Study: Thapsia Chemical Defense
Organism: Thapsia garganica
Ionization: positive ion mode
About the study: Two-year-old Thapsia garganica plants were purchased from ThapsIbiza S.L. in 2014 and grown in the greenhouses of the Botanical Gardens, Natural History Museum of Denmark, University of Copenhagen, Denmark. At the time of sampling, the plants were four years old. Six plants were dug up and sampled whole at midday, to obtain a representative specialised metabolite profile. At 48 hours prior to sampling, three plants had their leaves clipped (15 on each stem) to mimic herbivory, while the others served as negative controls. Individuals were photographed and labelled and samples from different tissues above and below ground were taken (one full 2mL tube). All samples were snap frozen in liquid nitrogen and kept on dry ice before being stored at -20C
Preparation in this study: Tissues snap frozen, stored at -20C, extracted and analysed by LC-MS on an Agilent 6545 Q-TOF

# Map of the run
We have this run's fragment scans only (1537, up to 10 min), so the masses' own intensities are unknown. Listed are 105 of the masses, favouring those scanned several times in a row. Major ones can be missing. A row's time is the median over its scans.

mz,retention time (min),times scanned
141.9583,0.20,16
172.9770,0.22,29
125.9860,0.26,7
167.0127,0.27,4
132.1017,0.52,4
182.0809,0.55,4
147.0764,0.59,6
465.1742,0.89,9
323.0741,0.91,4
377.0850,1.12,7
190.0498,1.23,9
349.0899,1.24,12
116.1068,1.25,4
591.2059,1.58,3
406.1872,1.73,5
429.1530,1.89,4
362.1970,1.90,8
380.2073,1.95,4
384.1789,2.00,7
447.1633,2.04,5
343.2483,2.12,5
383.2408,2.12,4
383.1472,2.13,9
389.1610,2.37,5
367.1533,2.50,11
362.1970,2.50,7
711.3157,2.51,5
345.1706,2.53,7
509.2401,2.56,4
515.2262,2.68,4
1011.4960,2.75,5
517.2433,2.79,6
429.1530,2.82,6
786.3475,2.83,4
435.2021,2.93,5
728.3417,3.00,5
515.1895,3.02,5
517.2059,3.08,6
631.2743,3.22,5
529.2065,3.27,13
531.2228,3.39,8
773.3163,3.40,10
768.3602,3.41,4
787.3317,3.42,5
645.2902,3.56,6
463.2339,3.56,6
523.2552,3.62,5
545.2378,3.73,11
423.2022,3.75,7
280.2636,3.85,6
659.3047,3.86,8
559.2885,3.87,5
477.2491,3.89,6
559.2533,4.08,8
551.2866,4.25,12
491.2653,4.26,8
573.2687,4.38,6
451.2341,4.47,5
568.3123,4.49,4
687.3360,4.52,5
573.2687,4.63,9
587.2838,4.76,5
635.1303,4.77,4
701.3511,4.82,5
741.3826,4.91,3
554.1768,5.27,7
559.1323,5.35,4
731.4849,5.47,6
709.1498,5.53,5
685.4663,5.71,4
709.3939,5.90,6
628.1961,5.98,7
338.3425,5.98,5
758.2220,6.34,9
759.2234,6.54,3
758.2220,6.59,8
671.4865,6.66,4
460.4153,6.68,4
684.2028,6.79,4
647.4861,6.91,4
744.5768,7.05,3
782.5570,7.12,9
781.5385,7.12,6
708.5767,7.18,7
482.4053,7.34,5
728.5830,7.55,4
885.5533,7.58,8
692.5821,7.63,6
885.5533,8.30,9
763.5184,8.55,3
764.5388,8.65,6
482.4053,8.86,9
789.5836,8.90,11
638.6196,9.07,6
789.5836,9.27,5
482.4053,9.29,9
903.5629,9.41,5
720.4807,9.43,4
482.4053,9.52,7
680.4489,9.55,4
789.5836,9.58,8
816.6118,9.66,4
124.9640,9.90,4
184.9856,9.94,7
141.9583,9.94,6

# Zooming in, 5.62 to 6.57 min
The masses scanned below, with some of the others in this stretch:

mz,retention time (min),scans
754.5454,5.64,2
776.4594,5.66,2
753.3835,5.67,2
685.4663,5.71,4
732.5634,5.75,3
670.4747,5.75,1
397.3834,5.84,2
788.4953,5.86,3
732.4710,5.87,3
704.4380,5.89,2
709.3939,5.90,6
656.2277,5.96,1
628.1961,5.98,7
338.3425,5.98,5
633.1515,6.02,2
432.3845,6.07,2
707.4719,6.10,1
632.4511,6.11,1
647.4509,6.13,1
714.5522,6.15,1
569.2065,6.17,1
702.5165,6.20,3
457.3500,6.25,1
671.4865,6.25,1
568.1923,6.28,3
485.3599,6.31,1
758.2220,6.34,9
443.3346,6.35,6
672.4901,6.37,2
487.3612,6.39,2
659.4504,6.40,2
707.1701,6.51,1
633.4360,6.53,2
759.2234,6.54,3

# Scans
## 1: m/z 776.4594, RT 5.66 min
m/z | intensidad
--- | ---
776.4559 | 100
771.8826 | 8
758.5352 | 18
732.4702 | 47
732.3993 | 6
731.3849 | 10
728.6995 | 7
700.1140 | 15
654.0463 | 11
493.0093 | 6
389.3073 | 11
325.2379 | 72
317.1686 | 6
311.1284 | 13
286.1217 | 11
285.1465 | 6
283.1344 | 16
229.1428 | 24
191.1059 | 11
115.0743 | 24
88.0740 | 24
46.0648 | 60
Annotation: Mass differences fit CO2 to 732.4702. By mass alone: 46.0648 C2H8N+.

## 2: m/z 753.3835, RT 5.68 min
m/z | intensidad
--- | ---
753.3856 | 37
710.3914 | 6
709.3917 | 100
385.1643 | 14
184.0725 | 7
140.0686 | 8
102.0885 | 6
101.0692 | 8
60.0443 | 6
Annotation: Mass differences fit CO2 to 709.3917. By mass alone: 60.0443 C2H6NO+.

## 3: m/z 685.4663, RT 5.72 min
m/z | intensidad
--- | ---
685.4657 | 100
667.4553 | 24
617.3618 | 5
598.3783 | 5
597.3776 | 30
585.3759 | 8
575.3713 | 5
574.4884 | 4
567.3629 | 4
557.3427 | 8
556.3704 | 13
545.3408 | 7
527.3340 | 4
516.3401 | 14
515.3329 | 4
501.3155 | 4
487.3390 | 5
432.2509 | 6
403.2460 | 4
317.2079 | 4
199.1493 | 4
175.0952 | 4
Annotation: Best ion formula, uncertain: C41H65O8+. Confidence 0.68.
Possible structures for C41H64O8 [M+H]+ (probability):
  Prednisolone steaglate, CCCCCCCCCCCCCCCCCC(=O)OCC(=O)OCC(=O)C1(O)CCC2C3CCC4=CC(=O)C=CC4(C)C3C(O)CC21C, p=10%
  other, p=90%
Peak assignments:
  175.0952 C8H15O4+
  403.2460 C24H35O5+
  432.2509 C25H36O6+•
  487.3390 C30H47O5+
  515.3329 C31H47O6+
  516.3401 C31H48O6+•
  527.3340 C32H47O6+
  557.3427 C33H49O7+
  585.3759 C35H53O7+
  597.3776 C36H53O7+ (C5H12O lost)
  667.4553 C41H63O7+ (H2O lost)
  685.4657 C41H65O8+ (precursor)

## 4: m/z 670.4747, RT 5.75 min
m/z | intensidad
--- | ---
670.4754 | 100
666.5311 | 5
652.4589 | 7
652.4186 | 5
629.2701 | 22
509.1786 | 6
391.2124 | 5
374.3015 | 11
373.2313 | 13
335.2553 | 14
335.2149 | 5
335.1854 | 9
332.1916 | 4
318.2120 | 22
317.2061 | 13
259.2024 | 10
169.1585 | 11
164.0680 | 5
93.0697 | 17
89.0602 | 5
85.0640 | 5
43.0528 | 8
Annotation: By mass alone: 93.0697 C7H9+, 89.0602 C4H9O2+.

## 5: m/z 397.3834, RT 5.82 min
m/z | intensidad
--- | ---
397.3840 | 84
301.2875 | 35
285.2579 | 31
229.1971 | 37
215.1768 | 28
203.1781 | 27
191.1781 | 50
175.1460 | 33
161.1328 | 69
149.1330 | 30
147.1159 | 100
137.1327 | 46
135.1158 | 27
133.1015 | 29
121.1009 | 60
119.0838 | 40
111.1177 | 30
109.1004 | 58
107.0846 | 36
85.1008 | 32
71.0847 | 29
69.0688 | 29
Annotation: Best ion formula, uncertain: C29H49+. Confidence 0.85.
Peak assignments:
  69.0688 C5H9+
  71.0847 C5H11+
  85.1008 C6H13+
  107.0846 C8H11+
  109.1004 C8H13+
  111.1177 C8H15+
  121.1009 C9H13+
  133.1015 C10H13+
  135.1158 C10H15+
  137.1327 C10H17+
  147.1159 C11H15+
  149.1330 C11H17+
  161.1328 C12H17+
  191.1781 C14H23+
  203.1781 C15H23+
  285.2579 C21H33+
  301.2875 C22H37+ (C7H12 lost)
  397.3840 C29H49+ (precursor)

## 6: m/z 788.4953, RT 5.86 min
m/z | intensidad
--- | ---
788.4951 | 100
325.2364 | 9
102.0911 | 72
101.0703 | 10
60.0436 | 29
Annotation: By mass alone: 101.0703 C4H9N2O+, 60.0436 C2H6NO+.

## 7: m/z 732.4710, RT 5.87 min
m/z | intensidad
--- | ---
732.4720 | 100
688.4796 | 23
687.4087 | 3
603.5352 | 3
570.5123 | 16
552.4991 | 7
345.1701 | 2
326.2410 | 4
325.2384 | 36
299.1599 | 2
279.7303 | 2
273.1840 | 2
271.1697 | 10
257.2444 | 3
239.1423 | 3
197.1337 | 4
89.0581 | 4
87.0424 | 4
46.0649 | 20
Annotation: Mass differences fit CO2 to 688.4796. By mass alone: 46.0649 C2H8N+.

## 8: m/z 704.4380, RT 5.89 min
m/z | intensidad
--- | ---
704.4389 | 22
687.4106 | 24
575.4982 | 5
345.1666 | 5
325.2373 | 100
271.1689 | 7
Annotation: Mass differences fit NH3 to 687.4106. Ranked ion formulas (unconfirmed): C39H62NO10+ 0.55. If right, neutral C39H58O10, [M+NH4]+. Under C39H62NO10+: assigned product ions: 687.4106 C39H59O10+, 345.1666 C20H25O5+, 325.2373 C19H33O4+, 271.1689 C18H23O2+.

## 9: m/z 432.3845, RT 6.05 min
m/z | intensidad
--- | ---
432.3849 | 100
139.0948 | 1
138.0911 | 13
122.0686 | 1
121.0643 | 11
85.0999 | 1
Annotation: Likely N-[2-(4-hydroxyphenyl)ethyl]icosanamide, CCCCCCCCCCCCCCCCCCCC(=O)NCCc1ccc(O)cc1 or a close isomer (C28H49NO2, [M+H]+). Confidence 0.88. Likely class: Phenols.
Possible structures for C28H49NO2 [M+H]+ (probability):
  N-[2-(4-hydroxyphenyl)ethyl]icosanamide, CCCCCCCCCCCCCCCCCCCC(=O)NCCc1ccc(O)cc1, p=50%
  other, p=50%
Peak assignments:
  85.0999 C6H13+
  121.0643 C8H9O+
  138.0911 C8H12NO+
  432.3849 C28H50NO2+ (precursor)

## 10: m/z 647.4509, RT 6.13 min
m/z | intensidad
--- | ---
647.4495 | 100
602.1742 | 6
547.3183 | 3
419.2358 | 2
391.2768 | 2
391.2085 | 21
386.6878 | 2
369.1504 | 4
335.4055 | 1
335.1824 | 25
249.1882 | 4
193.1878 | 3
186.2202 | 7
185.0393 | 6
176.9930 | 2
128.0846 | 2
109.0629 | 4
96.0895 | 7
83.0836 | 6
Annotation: Likely formula C36H64O8 ([M+Na]+, ion C36H64NaO8+). A better scan would help confirm this. Confidence 0.72.
Peak assignments:
  109.0629 C5H10NaO+
  369.1504 C16H26NaO8+
  391.2085 C20H32NaO6+
  647.4495 C36H64NaO8+ (precursor)

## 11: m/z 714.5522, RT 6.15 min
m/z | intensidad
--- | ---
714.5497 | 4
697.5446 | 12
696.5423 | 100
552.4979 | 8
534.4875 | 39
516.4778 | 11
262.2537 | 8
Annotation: Tentatively the lipid HexCer 34:2;O3 (C40H75NO9, [M+H]+). Confidence 0.69.
Peak assignments:
  262.2537 C18H32N+
  516.4778 C34H62NO2+
  534.4875 C34H64NO3+
  552.4979 C34H66NO4+
  696.5423 C40H74NO8+ (H2O lost)
  714.5497 C40H76NO9+ (precursor)

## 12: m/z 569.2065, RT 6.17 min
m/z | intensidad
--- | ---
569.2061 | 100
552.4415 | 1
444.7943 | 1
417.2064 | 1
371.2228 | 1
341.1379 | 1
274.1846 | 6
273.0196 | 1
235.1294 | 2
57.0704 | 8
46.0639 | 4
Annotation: Tentatively CCC(=O)c1ccc(Cl)cc1-c1cc(=O)n(C(CCOC(C)(C)C)C(=O)Nc2ccc(C(=O)O)cc2)cc1OC (C30H33ClN2O7, [M+H]+). A better scan would help confirm this. Confidence 0.65.
Possible structures for C30H33ClN2O7 [M+H]+ (probability):
  CCC(=O)c1ccc(Cl)cc1-c1cc(=O)n(C(CCOC(C)(C)C)C(=O)Nc2ccc(C(=O)O)cc2)cc1OC, p=65%
  other, p=35%
Peak assignments:
  46.0639 C2H8N+
  57.0704 C4H9+
  235.1294 C9H19N2O5+
  569.2061 C30H34ClN2O7+ (precursor)

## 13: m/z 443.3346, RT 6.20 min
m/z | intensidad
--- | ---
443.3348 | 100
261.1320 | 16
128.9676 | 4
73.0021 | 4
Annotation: Best ion formula, uncertain: C23H48NaO6+. Confidence 0.71. Likely class: Organooxygen compounds.
Possible structures for C23H48O6 [M+Na]+ (probability):
  2-[2-[2-[2-(2-tridecoxyethoxy)ethoxy]ethoxy]ethoxy]ethanol, CCCCCCCCCCCCCOCCOCCOCCOCCOCCO, p=28%
  CC(C)CCCCCCCCCCOCCOCCOCCOCCOCCO, p=4%
  other, p=68%
Peak assignments:
  261.1320 C10H22NaO6+
  443.3348 C23H48NaO6+ (precursor)

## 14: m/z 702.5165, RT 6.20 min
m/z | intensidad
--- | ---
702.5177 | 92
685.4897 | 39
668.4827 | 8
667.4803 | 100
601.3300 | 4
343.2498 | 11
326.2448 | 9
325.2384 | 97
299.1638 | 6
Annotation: Best ion formula, uncertain: C38H72NO10+. Confidence 0.76.
Peak assignments:
  299.1638 C19H23O3+
  325.2384 C19H33O4+
  343.2498 C22H33NO2+•
  667.4803 C38H67O9+ (H2O + NH3 lost)
  685.4897 C38H69O10+ (NH3 lost)
  702.5177 C38H72NO10+ (precursor)

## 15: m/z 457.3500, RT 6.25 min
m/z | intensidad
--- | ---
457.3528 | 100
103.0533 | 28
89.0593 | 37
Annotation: Likely formula C24H50O6 ([M+Na]+, ion C24H50NaO6+). A better scan would help confirm this. Confidence 0.75.
Possible structures for C24H50O6 [M+Na]+ (probability):
  CCCCCCCCCCCCCCOCCOCCOCCOCCOCCO, p=39%
  CCCCCCCCCCCCC(OCCOCCOCCOCCO)C(C)(C)O, p=3%
  other, p=58%
Peak assignments:
  103.0533 C8H7+
  457.3528 C24H50NaO6+ (precursor)

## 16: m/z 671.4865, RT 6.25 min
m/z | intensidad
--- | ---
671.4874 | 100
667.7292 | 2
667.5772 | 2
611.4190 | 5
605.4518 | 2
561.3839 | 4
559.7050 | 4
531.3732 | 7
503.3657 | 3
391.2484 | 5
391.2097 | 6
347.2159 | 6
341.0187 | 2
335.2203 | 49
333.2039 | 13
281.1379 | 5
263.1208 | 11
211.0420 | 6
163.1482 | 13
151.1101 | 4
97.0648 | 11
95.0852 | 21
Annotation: Best ion formula, uncertain: C39H68NaO7+. A better scan would help confirm this. Confidence 0.70.
Possible structures for C39H68O7 [M+Na]+ (probability):
  Uvaricin, CCCCCCCCCCC(OC(C)=O)C1CCC(C2CCC(C(O)CCCCCCCCCCCCC3=CC(C)OC3=O)O2)O1, p=16%
  CCCCCCCCCCCCC(OC(C)=O)C1CCC(C(CCCCCCCCCCCCC2=CC(C)OC2=O)OC(C)=O)O1, p=3%
  CCCCCCCCCCC(OC(C)=O)C1CCC(C2CCC(C(O)CCCCCCCCCCCCC3C=C(C)OC3=O)O2)O1, p=3%
  other, p=78%
Peak assignments:
  95.0852 C7H11+
  97.0648 C6H9O+
  151.1101 C8H16NaO+
  163.1482 C12H19+
  281.1379 C15H21O5+
  391.2484 C23H35O5+
  671.4874 C39H68NaO7+ (precursor)

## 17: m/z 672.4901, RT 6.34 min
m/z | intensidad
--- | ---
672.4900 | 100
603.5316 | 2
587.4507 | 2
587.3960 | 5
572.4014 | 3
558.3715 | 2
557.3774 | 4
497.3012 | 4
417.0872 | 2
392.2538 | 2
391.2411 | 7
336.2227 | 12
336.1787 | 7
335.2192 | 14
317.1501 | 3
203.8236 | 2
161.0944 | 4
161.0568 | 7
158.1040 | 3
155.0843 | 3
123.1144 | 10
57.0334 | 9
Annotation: By mass alone: 57.0334 C3H5O+.

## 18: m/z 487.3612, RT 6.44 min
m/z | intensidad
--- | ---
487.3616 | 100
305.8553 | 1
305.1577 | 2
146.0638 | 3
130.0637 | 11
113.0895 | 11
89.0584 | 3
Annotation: Best ion formula, uncertain: C25H52NaO7+. A better scan would help confirm this.

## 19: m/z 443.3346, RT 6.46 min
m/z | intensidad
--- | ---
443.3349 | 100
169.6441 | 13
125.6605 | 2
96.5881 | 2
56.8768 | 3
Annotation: Best ion formula, uncertain: C23H48NaO6+. A better scan would help confirm this.

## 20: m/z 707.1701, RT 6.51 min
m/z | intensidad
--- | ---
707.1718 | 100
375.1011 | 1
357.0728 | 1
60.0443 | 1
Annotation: Best ion formula, uncertain: C34H31N2O15+. Confidence 0.54.
Possible structures for C34H30N2O15 [M+H]+ (probability):
  CC(=O)Oc1ccc2c(c1CN(CC(=O)O)CC(=O)O)Oc1c(ccc(OC(C)=O)c1CN(CC(=O)O)CC(=O)O)C21OC(=O)c2ccccc21, p=48%
  other, p=52%
Peak assignments:
  60.0443 C2H6NO+
  707.1718 C34H31N2O15+ (precursor)

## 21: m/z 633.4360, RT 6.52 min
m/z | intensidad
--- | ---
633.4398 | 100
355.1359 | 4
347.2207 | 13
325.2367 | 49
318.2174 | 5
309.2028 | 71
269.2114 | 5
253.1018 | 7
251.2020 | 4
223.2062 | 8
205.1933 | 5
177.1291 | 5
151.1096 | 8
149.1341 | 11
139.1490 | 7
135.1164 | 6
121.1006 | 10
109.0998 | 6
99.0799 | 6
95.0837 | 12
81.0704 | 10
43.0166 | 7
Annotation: By mass alone: 139.1490 C10H19+, 135.1164 C10H15+, 121.1006 C9H13+, 81.0704 C6H9+.

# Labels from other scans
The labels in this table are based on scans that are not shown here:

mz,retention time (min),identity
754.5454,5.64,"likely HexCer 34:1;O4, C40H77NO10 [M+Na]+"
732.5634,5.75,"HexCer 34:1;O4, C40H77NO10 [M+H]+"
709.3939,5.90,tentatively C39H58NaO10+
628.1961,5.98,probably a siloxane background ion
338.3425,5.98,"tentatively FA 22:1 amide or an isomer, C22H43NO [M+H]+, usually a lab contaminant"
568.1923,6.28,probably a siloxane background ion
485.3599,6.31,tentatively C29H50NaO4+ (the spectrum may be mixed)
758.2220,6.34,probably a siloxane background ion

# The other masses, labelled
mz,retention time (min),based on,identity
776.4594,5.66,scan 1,unlabelled
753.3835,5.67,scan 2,unlabelled
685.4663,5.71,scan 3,tentatively C41H65O8+
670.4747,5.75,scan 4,unlabelled
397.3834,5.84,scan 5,tentatively C29H49+
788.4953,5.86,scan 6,unlabelled
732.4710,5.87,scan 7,unlabelled
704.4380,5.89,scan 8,unlabelled
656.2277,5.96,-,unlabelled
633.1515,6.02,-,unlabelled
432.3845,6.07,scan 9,"likely N-[2-(4-hydroxyphenyl)ethyl]icosanamide or an isomer, C28H49NO2 [M+H]+"
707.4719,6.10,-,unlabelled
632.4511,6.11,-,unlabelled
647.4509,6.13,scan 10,probably C36H64O8 [M+Na]+
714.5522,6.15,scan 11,"tentatively HexCer 34:2;O3, C40H75NO9 [M+H]+"
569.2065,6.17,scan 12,"tentatively CCC(=O)c1ccc(Cl)cc1-c1cc(=O)n(C(CCOC(C)(C)C)C(=O)Nc2ccc(C(=O)O)cc2)cc1OC, C30H33ClN2O7 [M+H]+"
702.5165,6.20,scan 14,tentatively C38H72NO10+
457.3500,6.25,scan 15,probably C24H50O6 [M+Na]+
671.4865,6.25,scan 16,tentatively C39H68NaO7+
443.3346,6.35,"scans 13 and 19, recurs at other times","tentatively C23H48NaO6+ (perhaps background, or a peak's tail)"
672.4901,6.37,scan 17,unlabelled
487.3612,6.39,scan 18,tentatively C25H52NaO7+
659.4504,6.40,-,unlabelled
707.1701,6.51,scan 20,tentatively C34H31N2O15+
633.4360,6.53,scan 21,unlabelled
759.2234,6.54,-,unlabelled